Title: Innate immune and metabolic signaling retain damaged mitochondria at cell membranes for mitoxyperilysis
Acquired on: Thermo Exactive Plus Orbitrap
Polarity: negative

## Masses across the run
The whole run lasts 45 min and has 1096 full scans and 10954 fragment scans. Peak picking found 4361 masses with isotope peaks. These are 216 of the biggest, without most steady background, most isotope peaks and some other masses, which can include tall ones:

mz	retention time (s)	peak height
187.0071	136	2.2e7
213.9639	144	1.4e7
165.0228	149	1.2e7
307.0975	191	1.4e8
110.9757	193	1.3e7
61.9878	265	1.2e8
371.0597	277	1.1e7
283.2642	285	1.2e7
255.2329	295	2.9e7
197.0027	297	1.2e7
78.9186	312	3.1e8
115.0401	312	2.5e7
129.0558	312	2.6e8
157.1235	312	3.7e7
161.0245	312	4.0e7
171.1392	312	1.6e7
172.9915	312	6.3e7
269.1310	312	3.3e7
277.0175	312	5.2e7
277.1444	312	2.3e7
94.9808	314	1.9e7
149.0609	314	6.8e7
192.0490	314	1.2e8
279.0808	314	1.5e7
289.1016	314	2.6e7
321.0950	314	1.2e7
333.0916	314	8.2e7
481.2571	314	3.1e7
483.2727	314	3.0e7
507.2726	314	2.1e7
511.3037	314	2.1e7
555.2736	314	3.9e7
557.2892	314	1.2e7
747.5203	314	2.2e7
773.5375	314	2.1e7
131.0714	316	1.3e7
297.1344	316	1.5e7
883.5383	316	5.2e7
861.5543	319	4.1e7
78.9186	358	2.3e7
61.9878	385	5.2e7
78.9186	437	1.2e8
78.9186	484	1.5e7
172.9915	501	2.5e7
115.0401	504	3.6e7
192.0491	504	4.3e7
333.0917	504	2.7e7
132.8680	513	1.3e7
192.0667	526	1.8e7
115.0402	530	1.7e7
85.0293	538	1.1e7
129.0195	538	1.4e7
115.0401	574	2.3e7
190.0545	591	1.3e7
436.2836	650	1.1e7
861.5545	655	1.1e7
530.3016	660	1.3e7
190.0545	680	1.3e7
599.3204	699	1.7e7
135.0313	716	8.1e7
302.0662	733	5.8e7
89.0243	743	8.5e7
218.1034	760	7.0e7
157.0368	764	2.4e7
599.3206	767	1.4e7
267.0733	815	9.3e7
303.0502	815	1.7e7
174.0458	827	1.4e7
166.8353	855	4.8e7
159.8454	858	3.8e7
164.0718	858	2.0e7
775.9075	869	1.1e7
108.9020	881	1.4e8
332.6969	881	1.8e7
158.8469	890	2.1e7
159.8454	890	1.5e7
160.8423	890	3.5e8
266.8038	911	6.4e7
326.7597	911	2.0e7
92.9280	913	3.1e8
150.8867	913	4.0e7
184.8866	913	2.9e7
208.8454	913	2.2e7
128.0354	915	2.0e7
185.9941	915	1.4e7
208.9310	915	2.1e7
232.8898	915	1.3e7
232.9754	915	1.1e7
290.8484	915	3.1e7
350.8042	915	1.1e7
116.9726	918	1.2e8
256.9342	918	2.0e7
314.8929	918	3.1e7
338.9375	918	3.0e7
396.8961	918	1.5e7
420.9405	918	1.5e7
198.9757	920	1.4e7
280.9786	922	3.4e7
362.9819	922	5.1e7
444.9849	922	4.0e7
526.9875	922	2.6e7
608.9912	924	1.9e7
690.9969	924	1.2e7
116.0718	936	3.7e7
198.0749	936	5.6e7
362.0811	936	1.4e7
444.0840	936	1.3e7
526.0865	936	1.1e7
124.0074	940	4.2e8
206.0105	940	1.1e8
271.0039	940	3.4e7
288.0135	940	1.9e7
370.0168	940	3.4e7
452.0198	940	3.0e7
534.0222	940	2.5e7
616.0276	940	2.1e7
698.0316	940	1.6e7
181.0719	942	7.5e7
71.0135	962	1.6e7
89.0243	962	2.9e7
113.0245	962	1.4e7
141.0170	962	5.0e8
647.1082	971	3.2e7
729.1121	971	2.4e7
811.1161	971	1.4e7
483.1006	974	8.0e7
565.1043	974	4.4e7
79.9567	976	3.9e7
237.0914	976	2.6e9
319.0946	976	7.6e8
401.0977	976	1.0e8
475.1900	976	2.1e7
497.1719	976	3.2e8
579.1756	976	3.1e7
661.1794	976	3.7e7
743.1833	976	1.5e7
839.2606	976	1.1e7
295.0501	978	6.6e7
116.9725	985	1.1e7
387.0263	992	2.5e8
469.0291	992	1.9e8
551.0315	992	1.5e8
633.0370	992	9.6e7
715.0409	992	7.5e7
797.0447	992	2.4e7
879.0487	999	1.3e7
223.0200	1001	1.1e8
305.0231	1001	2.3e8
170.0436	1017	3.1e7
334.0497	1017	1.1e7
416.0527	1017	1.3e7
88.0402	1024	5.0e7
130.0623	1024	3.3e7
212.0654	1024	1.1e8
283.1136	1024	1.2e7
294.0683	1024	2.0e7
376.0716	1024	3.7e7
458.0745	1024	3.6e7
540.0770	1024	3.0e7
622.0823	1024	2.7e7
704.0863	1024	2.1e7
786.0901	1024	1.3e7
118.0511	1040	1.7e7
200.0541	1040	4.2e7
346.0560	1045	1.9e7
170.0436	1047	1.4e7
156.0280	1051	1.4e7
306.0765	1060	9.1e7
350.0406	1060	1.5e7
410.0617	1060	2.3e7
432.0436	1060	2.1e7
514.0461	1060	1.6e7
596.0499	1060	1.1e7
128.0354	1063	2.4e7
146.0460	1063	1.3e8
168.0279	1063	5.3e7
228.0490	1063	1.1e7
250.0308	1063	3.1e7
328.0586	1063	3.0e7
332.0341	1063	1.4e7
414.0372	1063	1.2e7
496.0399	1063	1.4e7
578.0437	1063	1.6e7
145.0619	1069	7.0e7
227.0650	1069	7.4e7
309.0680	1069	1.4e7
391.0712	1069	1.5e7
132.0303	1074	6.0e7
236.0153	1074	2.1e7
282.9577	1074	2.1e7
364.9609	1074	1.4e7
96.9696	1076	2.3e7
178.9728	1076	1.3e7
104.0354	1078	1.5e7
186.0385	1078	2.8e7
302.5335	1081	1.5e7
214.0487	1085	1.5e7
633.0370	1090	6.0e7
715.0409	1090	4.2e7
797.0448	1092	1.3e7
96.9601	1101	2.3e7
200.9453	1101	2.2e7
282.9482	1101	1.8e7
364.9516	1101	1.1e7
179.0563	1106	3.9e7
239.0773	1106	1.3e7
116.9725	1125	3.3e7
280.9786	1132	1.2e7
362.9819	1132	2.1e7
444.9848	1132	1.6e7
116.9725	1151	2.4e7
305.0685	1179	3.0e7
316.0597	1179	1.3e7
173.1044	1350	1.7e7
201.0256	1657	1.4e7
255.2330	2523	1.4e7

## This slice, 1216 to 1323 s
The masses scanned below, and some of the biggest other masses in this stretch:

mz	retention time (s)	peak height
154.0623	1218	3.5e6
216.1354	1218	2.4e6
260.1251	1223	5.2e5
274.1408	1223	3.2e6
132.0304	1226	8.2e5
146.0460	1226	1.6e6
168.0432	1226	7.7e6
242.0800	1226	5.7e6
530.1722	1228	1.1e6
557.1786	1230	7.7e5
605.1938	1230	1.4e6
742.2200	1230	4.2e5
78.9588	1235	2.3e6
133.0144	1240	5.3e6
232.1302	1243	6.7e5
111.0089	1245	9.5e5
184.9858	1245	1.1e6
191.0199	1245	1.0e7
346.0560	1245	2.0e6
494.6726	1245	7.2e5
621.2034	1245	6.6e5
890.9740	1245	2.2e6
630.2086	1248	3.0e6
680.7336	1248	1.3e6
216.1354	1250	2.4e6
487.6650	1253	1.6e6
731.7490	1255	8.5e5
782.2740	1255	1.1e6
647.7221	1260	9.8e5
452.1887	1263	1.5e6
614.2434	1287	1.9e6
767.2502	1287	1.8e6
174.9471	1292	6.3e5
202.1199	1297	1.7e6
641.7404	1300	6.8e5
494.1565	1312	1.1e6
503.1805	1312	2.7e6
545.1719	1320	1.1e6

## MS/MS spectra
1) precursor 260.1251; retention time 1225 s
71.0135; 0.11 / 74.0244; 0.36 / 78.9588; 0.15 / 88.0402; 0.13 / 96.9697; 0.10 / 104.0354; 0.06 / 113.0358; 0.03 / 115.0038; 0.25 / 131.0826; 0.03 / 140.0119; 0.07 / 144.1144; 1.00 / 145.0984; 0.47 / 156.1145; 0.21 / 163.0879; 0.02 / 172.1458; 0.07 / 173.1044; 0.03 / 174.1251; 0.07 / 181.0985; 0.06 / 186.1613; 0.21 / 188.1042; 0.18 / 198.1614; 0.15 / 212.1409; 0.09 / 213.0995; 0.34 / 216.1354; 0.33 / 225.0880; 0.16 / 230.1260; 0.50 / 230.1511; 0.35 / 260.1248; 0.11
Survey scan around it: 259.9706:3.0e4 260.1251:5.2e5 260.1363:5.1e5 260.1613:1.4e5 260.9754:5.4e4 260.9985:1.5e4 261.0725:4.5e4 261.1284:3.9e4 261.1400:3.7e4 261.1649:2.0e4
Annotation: Tentative composition C10H18N3O5-. The spectrum may be mixed.
Fragment ions: 71.0135 C3H3O2-; 74.0244 C2H4NO2-; 88.0402 C3H6NO2-; 104.0354 C3H6NO3-; 115.0038 C4H3O4-; 144.1144 C6H14N3O-; 145.0984 C6H13N2O2-; 156.1145 C7H14N3O-; 172.1458 C8H18N3O-; 174.1251 C7H16N3O2-; 181.0985 C9H13N2O2-; 188.1042 C7H14N3O3-; 216.1354 C9H18N3O3-; 225.0880 C10H13N2O4-; 260.1248 C10H18N3O5- precursor
Ranked candidates for C10H19N3O5 [M-H]-: H-Lys-Asp-OH, NCCCCC(N)C(=O)NC(CC(=O)O)C(=O)O, p=0.14; Alpha-Aspartyl-lysine, NCCCCC(NC(=O)C(N)CC(=O)O)C(=O)O, p=0.08; none of these, p=0.78

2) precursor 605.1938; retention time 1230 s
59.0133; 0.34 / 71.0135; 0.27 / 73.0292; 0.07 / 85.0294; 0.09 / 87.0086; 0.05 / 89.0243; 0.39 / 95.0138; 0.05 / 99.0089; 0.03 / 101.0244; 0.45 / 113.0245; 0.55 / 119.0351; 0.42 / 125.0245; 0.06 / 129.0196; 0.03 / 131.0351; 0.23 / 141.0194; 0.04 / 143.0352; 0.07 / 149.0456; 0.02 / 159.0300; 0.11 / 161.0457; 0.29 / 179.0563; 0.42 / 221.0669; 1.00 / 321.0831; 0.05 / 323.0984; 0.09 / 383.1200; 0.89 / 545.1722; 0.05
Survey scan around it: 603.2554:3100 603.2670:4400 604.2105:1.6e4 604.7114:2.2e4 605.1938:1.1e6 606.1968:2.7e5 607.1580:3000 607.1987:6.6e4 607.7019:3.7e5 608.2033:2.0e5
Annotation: Composition C22H37O19-; not identified further. Likely class: Organooxygen compounds.
Fragment ions: 59.0133 C2H3O2-; 71.0135 C3H3O2-; 73.0292 C3H5O2-; 85.0294 C4H5O2-; 87.0086 C3H3O3-; 89.0243 C3H5O3-; 95.0138 C5H3O2-; 101.0244 C4H5O3-; 113.0245 C5H5O3-; 119.0351 C4H7O4-; 125.0245 C6H5O3-; 131.0351 C5H7O4-; 141.0194 C6H5O4-; 143.0352 C6H7O4-; 159.0300 C6H7O5-; 161.0457 C6H9O5-; 179.0563 C6H11O6-; 221.0669 C8H13O7-; 321.0831 C12H17O10-; 323.0984 C12H19O10-; 383.1200 C14H23O12-; 545.1722 C20H33O17-

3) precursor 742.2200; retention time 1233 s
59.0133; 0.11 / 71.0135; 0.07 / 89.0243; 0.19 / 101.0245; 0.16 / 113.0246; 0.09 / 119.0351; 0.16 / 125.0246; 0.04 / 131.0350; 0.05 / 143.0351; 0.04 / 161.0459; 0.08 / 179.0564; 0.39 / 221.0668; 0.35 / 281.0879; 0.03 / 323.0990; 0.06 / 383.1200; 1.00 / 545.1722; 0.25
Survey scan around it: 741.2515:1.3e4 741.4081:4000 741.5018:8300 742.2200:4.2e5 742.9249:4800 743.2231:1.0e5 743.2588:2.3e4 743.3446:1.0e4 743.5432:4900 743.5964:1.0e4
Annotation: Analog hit: Gal.beta.1-4GlcNAc | CC(=O)NC1C(O)OC(CO)C(OC2OC(CO)C(O)C(O)C2O)C1O | [M+Cl]- | delta +324.1056 | +C12H20O10. Likely C26H45NO21, observed as [M+Cl]-. The link is tentative.
Fragment ions: 59.0133 C2H3O2-; 71.0135 C3H3O2-; 89.0243 C3H5O3-; 101.0245 C4H5O3-; 113.0246 C5H5O3-; 119.0351 C4H7O4-; 131.0350 C5H7O4-; 143.0351 C6H7O4-; 161.0459 C6H9O5-; 179.0564 C6H11O6-; 221.0668 C8H13O7-; 545.1722 C20H33O17-

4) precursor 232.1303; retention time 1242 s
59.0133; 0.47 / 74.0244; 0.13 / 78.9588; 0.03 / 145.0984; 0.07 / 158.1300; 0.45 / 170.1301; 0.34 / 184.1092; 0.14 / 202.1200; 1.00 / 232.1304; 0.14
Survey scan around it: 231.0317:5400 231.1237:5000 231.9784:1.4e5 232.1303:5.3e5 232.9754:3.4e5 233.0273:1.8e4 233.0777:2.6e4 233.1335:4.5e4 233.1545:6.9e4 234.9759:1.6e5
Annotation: Tentatively Lysyl-serine, NCCCCC(N)C(=O)NC(CO)C(=O)O or a related isomer (C9H19N3O4, [M-H]-).
Fragment ions: 59.0133 C2H3O2-; 74.0244 C2H4NO2-; 145.0984 C6H13N2O2-; 158.1300 C7H16N3O-; 170.1301 C8H16N3O-; 184.1092 C8H14N3O2-; 202.1200 C8H16N3O3-; 232.1304 C9H18N3O4- precursor

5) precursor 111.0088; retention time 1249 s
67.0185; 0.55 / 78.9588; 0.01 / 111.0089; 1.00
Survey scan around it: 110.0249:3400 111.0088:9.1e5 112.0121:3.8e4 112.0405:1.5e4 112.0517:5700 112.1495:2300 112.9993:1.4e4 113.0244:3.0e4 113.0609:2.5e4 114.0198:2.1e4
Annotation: Likely formula C5H4O3 ([M-H]-, ion C5H3O3-).
Fragment ions: 67.0185 C4H3O-; 111.0089 C5H3O3- precursor
Ranked candidates for C5H4O3 [M-H]-: Citraconic anhydride, CC1=CC(=O)OC1=O, p=0.09; C=C1C=C(O)C(=O)O1 (in silico), p=0.05; none of these, p=0.86

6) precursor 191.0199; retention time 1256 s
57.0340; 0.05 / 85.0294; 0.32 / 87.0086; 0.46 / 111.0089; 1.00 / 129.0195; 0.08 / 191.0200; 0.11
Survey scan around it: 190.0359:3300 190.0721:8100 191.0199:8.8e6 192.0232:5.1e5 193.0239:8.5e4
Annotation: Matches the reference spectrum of Citric acid. Formula C6H8O7, ion [M-H]-, structure O=C(O)CC(O)(CC(=O)O)C(=O)O.
Fragment ions: 57.0340 C3H5O-; 85.0294 C4H5O2-; 87.0086 C3H3O3-; 111.0089 C5H3O3-; 129.0195 C5H5O4-; 191.0200 C6H7O7- precursor

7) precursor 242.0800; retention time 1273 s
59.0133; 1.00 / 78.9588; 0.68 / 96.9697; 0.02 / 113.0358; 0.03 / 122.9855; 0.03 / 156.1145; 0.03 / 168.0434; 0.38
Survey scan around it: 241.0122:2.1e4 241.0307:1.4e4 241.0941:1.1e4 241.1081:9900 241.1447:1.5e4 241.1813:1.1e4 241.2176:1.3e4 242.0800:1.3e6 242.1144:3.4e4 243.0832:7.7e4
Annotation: Composition C7H17NO6P-; not identified further.
Fragment ions: 59.0133 C2H3O2-; 78.9588 O3P-; 168.0434 C4H11NO4P-

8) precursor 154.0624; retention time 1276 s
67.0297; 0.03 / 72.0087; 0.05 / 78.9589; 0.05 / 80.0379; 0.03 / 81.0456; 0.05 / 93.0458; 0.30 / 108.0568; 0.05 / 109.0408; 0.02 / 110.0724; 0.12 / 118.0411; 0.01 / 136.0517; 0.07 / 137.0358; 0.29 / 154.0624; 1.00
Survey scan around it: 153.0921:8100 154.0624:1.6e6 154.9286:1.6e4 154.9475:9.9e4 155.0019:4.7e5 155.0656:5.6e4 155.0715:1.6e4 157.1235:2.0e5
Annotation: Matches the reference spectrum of histidine. Formula C6H9N3O2, ion [M-H]-, structure [nH]1cncc1CC(N)C(=O)O. A positional isomer or stereoisomer could give the same spectrum.
Fragment ions: 67.0297 C3H3N2-; 72.0087 C2H2NO2-; 81.0456 C4H5N2- (*Cc1cnc[nH]1); 93.0458 C5H5N2-; 108.0568 C5H6N3-; 109.0408 C5H5N2O-; 110.0724 C5H8N3-; 118.0411 C6H4N3-; 136.0517 C6H6N3O-; 137.0358 C6H5N2O2-; 154.0624 C6H8N3O2- precursor

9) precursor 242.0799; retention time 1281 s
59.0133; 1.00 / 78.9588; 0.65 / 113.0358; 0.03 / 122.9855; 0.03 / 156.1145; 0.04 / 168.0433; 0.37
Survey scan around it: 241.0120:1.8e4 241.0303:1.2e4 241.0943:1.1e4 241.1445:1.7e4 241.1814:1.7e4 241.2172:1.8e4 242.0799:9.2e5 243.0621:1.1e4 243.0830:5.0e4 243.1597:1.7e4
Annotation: Composition C7H17NO6P-; not identified further.
Fragment ions: 59.0133 C2H3O2-; 78.9588 O3P-; 168.0433 C4H11NO4P-

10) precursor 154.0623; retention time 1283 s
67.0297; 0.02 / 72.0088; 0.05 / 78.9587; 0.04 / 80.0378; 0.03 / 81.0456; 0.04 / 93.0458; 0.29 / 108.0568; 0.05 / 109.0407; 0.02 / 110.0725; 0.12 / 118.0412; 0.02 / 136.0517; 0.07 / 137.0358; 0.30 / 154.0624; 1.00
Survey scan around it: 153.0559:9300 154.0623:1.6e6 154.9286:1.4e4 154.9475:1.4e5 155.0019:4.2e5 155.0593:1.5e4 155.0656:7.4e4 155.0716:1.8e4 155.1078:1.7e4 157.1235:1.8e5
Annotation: Level 2: histidine | C6H9N3O2 | [M-H]- | NC(Cc1cnc[nH]1)C(=O)O Stereochemistry is not determined.
Fragment ions: 67.0297 C3H3N2-; 72.0088 C2H2NO2-; 81.0456 C4H5N2- (*Cc1cnc[nH]1); 93.0458 C5H5N2-; 108.0568 C5H6N3-; 109.0407 C5H5N2O-; 110.0725 C5H8N3-; 118.0412 C6H4N3-; 136.0517 C6H6N3O-; 137.0358 C6H5N2O2-; 154.0624 C6H8N3O2- precursor

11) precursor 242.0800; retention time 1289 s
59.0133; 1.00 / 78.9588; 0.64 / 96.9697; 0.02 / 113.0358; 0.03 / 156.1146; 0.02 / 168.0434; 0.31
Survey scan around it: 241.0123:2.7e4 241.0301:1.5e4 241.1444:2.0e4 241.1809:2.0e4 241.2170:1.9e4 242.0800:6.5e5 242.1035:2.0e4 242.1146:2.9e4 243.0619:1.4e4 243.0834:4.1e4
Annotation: Composition C7H17NO6P-; not identified further.
Fragment ions: 59.0133 C2H3O2-; 78.9588 O3P-; 168.0434 C4H11NO4P-

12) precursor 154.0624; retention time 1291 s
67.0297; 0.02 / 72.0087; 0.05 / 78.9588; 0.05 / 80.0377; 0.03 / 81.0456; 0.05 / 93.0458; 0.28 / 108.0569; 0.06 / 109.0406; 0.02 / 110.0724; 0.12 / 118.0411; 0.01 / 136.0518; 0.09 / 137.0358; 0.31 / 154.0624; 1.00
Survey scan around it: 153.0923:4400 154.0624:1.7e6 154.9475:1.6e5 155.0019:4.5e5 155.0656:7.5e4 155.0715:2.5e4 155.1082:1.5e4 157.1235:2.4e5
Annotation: histidine, C6H9N3O2, [M-H]-, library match (level 2). SMILES NC(Cc1cnc[nH]1)C(=O)O Stereochemistry is not determined.
Fragment ions: 67.0297 C3H3N2-; 72.0087 C2H2NO2-; 81.0456 C4H5N2- (*Cc1cnc[nH]1); 93.0458 C5H5N2-; 108.0569 C5H6N3-; 109.0406 C5H5N2O-; 110.0724 C5H8N3-; 118.0411 C6H4N3-; 136.0518 C6H6N3O-; 137.0358 C6H5N2O2-; 154.0624 C6H8N3O2- precursor

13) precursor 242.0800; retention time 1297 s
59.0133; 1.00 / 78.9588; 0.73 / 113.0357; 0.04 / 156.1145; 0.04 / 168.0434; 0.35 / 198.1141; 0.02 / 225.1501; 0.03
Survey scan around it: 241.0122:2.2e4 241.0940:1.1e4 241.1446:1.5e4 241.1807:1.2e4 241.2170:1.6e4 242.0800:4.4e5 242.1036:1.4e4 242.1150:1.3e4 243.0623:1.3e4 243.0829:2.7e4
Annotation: Composition C7H17NO6P-; not identified further.
Fragment ions: 59.0133 C2H3O2-; 78.9588 O3P-; 168.0434 C4H11NO4P-

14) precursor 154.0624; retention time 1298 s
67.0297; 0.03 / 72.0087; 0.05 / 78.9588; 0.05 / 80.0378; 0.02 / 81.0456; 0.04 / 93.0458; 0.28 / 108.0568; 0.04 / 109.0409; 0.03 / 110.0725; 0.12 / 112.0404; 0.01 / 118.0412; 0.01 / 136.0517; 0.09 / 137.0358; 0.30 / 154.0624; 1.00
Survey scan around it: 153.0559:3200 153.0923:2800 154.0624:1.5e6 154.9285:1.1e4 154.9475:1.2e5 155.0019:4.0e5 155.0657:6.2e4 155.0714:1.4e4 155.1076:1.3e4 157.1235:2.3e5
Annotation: Putatively histidine (C6H9N3O2, [M-H]-): NC(Cc1cnc[nH]1)C(=O)O Stereochemistry is not determined.
Fragment ions: 67.0297 C3H3N2-; 72.0087 C2H2NO2-; 81.0456 C4H5N2- (*Cc1cnc[nH]1); 93.0458 C5H5N2-; 108.0568 C5H6N3-; 109.0409 C5H5N2O-; 110.0725 C5H8N3-; 118.0412 C6H4N3-; 136.0517 C6H6N3O-; 137.0358 C6H5N2O2-; 154.0624 C6H8N3O2- precursor

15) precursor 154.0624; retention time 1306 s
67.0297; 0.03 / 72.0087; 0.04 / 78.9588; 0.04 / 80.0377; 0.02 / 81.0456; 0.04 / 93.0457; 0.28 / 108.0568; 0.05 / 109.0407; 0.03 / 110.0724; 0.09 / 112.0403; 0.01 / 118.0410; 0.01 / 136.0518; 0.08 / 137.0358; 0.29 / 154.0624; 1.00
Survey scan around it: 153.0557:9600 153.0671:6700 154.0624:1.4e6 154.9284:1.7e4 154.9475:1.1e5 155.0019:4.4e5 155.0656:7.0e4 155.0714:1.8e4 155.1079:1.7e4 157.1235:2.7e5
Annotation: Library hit: histidine; C6H9N3O2; [M-H]-; NC(Cc1cnc[nH]1)C(=O)O.
Fragment ions: 67.0297 C3H3N2-; 72.0087 C2H2NO2-; 81.0456 C4H5N2- (*Cc1cnc[nH]1); 93.0457 C5H5N2-; 108.0568 C5H6N3-; 109.0407 C5H5N2O-; 110.0724 C5H8N3-; 118.0410 C6H4N3-; 136.0518 C6H6N3O-; 137.0358 C6H5N2O2-; 154.0624 C6H8N3O2- precursor

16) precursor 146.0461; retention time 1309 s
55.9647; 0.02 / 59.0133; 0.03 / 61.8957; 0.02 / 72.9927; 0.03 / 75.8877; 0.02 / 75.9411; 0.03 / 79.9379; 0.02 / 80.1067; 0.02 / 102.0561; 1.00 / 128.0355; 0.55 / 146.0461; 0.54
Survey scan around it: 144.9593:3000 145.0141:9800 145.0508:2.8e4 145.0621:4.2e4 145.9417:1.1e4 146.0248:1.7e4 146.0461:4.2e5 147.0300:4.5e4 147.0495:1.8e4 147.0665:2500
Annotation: [M-H]- of C5H9NO4; best candidate, uncertain: glutamic acid, NC(CCC(=O)O)C(=O)O.
Fragment ions: 102.0561 C4H8NO2-; 128.0355 C5H6NO3-; 146.0461 C5H8NO4- precursor
Ranked candidates for C5H9NO4 [M-H]-: glutamic acid, NC(CCC(=O)O)C(=O)O, p=0.56; none of these, p=0.44

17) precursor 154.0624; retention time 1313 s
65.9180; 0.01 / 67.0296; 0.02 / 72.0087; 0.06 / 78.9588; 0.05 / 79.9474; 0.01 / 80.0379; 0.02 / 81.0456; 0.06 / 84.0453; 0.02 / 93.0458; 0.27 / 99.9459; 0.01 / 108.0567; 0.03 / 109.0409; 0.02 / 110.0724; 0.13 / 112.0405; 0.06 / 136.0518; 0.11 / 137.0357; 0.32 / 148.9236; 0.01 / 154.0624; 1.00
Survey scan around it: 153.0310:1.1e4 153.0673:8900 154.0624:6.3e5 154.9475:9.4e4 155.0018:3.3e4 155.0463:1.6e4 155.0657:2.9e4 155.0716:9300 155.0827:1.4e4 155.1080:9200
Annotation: histidine, C6H9N3O2, [M-H]-, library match (level 2). SMILES [nH]1cncc1CC(N)C(=O)O.
Fragment ions: 67.0296 C3H3N2-; 72.0087 C2H2NO2-; 81.0456 C4H5N2- (*Cc1cnc[nH]1); 93.0458 C5H5N2-; 108.0567 C5H6N3-; 109.0409 C5H5N2O-; 110.0724 C5H8N3-; 136.0518 C6H6N3O-; 137.0357 C6H5N2O2-; 154.0624 C6H8N3O2- precursor

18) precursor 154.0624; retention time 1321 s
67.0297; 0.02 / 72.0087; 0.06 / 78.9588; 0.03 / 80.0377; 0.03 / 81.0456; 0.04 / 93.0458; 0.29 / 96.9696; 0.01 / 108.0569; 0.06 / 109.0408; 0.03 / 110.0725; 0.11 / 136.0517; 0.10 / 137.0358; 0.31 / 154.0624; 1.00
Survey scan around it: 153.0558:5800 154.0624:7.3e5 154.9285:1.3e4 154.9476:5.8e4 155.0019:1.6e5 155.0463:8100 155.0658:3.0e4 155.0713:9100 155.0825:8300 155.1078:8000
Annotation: histidine, C6H9N3O2, [M-H]-, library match (level 2). SMILES NC(Cc1cnc[nH]1)C(=O)O.
Fragment ions: 67.0297 C3H3N2-; 72.0087 C2H2NO2-; 81.0456 C4H5N2- (*Cc1cnc[nH]1); 93.0458 C5H5N2-; 108.0569 C5H6N3-; 109.0408 C5H5N2O-; 110.0725 C5H8N3-; 136.0517 C6H6N3O-; 137.0358 C6H5N2O2-; 154.0624 C6H8N3O2- precursor

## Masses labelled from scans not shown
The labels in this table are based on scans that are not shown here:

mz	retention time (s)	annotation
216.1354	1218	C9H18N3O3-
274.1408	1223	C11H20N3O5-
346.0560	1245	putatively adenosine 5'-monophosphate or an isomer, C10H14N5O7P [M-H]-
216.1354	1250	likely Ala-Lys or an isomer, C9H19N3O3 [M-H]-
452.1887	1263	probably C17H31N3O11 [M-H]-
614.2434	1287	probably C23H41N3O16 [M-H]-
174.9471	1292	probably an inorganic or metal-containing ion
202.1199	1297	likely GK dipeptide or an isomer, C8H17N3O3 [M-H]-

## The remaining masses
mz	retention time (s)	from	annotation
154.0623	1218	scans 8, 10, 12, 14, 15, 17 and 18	putatively histidine, C6H9N3O2 [M-H]-
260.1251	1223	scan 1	tentatively C10H18N3O5- (the spectrum may be mixed)
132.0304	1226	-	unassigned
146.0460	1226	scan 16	tentatively glutamic acid, C5H9NO4 [M-H]-
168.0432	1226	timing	probably an in-source fragment of the molecule that gives 242.0800 (C7H17NO6P-)
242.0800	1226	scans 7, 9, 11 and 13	C7H17NO6P-
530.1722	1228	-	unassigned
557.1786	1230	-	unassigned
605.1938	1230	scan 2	C22H37O19-
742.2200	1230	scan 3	probably C26H45NO21 [M+Cl]-
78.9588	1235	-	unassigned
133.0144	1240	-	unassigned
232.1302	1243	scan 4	tentatively Lysyl-serine or an isomer, C9H19N3O4 [M-H]-
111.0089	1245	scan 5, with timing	C5H3O3-, probably an in-source fragment of the molecule that gives 191.0199 (putatively Citric acid)
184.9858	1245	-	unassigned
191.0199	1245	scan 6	putatively Citric acid, C6H8O7 [M-H]-
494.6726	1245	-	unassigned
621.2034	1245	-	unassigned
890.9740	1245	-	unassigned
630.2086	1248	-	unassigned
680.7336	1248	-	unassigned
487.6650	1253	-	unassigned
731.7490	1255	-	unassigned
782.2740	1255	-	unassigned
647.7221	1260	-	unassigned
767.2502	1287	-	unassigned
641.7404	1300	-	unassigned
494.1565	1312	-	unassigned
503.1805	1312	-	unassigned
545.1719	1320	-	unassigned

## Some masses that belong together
- At 1245 s, 2 masses probably come from one molecule, putatively Citric acid (C6H8O7): 191.0199 [M-H]- and 111.0089 fragment.